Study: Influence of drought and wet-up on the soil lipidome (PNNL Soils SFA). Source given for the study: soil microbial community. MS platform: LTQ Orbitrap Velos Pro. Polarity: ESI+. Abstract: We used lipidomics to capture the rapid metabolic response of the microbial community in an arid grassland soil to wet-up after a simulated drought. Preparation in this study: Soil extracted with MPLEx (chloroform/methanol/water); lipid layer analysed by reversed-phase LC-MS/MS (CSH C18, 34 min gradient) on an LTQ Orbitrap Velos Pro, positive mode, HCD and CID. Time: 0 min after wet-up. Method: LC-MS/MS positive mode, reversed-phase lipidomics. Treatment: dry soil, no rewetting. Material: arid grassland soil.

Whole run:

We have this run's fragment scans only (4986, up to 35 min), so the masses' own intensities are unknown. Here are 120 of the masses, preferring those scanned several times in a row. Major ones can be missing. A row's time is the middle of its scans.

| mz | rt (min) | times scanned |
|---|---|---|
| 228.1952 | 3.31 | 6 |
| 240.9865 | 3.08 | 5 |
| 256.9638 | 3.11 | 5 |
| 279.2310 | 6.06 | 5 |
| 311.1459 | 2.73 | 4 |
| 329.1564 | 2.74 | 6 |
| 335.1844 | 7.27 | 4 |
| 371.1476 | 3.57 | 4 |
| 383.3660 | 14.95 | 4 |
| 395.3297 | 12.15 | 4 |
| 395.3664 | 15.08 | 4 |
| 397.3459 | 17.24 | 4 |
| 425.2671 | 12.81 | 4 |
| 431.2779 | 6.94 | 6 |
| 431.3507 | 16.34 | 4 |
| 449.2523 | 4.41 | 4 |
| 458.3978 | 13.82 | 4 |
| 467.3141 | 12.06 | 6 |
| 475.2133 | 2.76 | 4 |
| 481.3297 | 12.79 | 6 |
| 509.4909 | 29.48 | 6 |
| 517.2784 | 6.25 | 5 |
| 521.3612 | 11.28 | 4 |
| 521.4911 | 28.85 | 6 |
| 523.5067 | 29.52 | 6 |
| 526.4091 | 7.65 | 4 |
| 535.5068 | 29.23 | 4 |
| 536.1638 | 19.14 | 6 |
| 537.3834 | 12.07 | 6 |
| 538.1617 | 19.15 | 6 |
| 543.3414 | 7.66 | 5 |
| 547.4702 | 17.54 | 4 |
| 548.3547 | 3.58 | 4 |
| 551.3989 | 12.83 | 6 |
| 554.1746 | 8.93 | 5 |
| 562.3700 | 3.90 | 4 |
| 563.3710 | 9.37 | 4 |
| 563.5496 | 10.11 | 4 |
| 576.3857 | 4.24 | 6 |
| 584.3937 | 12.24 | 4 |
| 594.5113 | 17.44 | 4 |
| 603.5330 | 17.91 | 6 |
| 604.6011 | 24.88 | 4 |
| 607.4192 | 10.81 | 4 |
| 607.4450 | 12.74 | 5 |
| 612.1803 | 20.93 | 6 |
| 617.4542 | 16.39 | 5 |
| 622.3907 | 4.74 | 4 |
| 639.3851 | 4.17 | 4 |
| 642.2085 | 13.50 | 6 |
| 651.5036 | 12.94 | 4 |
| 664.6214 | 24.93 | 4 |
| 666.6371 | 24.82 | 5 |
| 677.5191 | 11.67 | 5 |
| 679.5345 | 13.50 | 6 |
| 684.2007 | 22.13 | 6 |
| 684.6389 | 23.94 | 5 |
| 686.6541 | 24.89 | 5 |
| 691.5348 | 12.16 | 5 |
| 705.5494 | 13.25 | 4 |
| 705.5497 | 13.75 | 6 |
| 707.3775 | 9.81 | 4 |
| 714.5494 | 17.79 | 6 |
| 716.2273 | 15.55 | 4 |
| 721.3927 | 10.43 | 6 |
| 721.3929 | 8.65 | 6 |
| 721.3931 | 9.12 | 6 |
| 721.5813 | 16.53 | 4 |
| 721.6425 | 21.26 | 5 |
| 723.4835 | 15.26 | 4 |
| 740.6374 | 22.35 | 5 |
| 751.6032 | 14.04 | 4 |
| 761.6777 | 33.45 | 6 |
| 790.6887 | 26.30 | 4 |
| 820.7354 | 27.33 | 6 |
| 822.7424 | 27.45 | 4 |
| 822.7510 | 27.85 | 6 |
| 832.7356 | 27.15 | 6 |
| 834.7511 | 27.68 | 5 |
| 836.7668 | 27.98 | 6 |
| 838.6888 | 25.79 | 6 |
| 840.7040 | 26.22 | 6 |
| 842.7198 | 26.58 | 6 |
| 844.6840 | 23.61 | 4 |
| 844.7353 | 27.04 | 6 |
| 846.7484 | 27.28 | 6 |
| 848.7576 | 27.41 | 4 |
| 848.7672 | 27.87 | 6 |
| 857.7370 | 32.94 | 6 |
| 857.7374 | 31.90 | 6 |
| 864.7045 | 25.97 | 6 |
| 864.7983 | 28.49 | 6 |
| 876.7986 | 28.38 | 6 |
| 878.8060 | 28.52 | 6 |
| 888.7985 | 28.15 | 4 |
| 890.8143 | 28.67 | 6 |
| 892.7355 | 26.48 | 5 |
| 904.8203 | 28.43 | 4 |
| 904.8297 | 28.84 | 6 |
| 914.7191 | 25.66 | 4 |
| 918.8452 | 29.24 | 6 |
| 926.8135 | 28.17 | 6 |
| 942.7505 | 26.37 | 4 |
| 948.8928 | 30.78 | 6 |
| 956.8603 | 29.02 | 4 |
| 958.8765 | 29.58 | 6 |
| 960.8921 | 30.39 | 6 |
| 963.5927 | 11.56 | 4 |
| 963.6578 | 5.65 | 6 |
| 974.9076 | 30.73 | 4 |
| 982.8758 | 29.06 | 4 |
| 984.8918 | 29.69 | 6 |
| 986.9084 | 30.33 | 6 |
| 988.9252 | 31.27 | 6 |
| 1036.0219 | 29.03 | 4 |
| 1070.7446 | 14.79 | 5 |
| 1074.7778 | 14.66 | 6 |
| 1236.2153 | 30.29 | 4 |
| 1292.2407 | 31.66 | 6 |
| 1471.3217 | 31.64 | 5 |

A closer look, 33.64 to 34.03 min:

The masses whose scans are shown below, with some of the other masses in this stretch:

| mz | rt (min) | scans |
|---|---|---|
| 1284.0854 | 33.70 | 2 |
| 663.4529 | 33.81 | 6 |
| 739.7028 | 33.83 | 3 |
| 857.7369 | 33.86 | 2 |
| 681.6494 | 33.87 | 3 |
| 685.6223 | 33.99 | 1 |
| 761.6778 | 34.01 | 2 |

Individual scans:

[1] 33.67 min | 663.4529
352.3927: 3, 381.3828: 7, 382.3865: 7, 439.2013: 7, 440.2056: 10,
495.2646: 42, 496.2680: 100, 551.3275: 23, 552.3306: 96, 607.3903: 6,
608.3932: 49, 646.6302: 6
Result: Composition C42H64O4P+; not identified further. Much of the strong signal is not assigned to this ion.

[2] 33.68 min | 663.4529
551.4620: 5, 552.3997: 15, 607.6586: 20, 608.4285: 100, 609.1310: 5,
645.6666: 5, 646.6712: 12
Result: Composition C42H64O4P+; not identified further. A better scan would help confirm this.

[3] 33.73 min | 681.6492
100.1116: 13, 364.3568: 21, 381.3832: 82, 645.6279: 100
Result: [M+H]+ of C42H84N2O4; a weak lead is CCCCCCC(O)CCCCCCCCCCC(=O)NCCCCCCNC(=O)CCCCCCCCCCC(O)CCCCCC or something close to it. (p = 0.58). Class: Fatty Acyls.
Peaks:
- 100.1116 C6H14N+
- 364.3568 C24H46NO+
- 381.3832 C24H49N2O+
- 645.6279 C42H81N2O2+ loss of 2 H2O

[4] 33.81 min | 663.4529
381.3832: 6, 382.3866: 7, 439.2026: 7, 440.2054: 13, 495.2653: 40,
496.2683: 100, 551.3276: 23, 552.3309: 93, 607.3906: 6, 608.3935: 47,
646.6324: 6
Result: Composition C42H64O4P+; not identified further.

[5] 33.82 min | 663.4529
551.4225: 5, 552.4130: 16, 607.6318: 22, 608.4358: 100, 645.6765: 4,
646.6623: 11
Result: Likely Tris(2,4-di-tert-butylphenyl)phosphate, CC(C)(C)c1ccc(OP(=O)(Oc2ccc(C(C)(C)C)cc2C(C)(C)C)Oc2ccc(C(C)(C)C)cc2C(C)(C)C)c(C(C)(C)C)c1 (C42H63O4P, [M+H]+). (p = 0.77). Class: Organic phosphoric acids and derivatives. A better scan would help confirm this.
Peaks:
- 608.4358 C39H61O3P+•
Ranked candidates for C42H63O4P [M+H]+:
- 77% Tris(2,4-di-tert-butylphenyl)phosphate, CC(C)(C)c1ccc(OP(=O)(Oc2ccc(C(C)(C)C)cc2C(C)(C)C)Oc2ccc(C(C)(C)C)cc2C(C)(C)C)c(C(C)(C)C)c1
- 23% none of these

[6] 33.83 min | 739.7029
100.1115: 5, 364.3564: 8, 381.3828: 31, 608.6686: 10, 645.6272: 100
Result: Ranked ion formulas (unconfirmed): C49H91N2O2+ 0.61. If C49H91N2O2+: assigned ions: 645.6272 C42H81N2O2+, 608.6686 C41H86NO+, 381.3828 C24H49N2O+, 364.3564 C24H46NO+, 100.1115 C6H14N+.

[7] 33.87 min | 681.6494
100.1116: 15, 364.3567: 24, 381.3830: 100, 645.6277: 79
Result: [M+H]+ of C42H84N2O4; a weak lead is CCCCCCC(O)CCCCCCCCCCC(=O)NCCCCCCNC(=O)CCCCCCCCCCC(O)CCCCCC or something close to it. (p = 0.59). Class: Fatty Acyls.
Peaks:
- 100.1116 C6H14N+
- 364.3567 C24H46NO+
- 381.3830 C24H49N2O+
- 645.6277 C42H81N2O2+ loss of 2 H2O

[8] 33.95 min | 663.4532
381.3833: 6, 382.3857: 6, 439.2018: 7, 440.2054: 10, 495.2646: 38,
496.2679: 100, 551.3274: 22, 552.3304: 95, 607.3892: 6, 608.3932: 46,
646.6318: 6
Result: Composition C42H64O4P+; not identified further. Much of the strong signal is not assigned to this ion.

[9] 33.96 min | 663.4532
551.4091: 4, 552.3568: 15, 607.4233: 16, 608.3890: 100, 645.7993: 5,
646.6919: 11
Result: Composition C42H64O4P+; not identified further. A better scan would help confirm this. Much of the strong signal is not assigned to this ion.

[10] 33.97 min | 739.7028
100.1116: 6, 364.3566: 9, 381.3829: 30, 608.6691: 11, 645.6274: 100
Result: Ranked ion formulas (unconfirmed): C49H91N2O2+ 0.63. If C49H91N2O2+: fragments: 645.6274 C42H81N2O2+, 608.6691 C41H86NO+, 381.3829 C24H49N2O+, 364.3566 C24H46NO+, 100.1116 C6H14N+.

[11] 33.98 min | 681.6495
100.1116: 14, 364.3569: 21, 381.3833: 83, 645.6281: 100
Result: [M+H]+ of C42H84N2O4; a weak lead is CCCCCCC(O)CCCCCCCCCCC(=O)NCCCCCCNC(=O)CCCCCCCCCCC(O)CCCCCC or something close to it. (p = 0.58). Class: Fatty Acyls.
Peaks:
- 100.1116 C6H14N+
- 364.3569 C24H46NO+
- 381.3833 C24H49N2O+
- 645.6281 C42H81N2O2+ loss of 2 H2O

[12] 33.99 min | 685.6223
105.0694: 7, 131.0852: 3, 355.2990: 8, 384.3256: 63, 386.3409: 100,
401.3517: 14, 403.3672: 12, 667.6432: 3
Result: Best ion formula, uncertain: C44H81N2O3+. (p = 0.67).
Peaks:
- 105.0694 C8H9+
- 355.2990 C25H39O+
- 384.3256 C26H42NO+
- 386.3409 C26H44NO+
- 401.3517 C26H45N2O+
- 403.3672 C26H47N2O+
Ranked candidates for C44H80N2O3 [M+H]+:
- 15% CCCCCCCCCCCCCCCCCC(=O)NCc1cccc(CNC(=O)CCCCCCCCCCC(O)CCCCCC)c1
- 4% CCCCCCCCCCCCCCCCCC(=O)NCc1ccc(CNC(=O)CCCCCCCCCCC(O)CCCCCC)cc1 (in silico)
- 81% none of these

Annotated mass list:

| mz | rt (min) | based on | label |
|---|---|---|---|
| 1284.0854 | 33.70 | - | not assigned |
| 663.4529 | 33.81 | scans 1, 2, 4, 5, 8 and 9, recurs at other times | likely Tris(2,4-di-tert-butylphenyl)phosphate, C42H63O4P [M+H]+, usually a lab contaminant (perhaps background, or a peak's tail) |
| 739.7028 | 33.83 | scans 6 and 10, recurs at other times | not assigned (perhaps background, or a peak's tail) |
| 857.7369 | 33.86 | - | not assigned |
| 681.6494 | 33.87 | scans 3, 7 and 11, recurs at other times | tentatively CCCCCCC(O)CCCCCCCCCCC(=O)NCCCCCCNC(=O)CCCCCCCCCCC(O)CCCCCC or an isomer, C42H84N2O4 [M+H]+, usually a lab contaminant (perhaps background, or a peak's tail) |
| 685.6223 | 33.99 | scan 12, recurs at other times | tentatively C44H81N2O3+ (perhaps background, or a peak's tail) |
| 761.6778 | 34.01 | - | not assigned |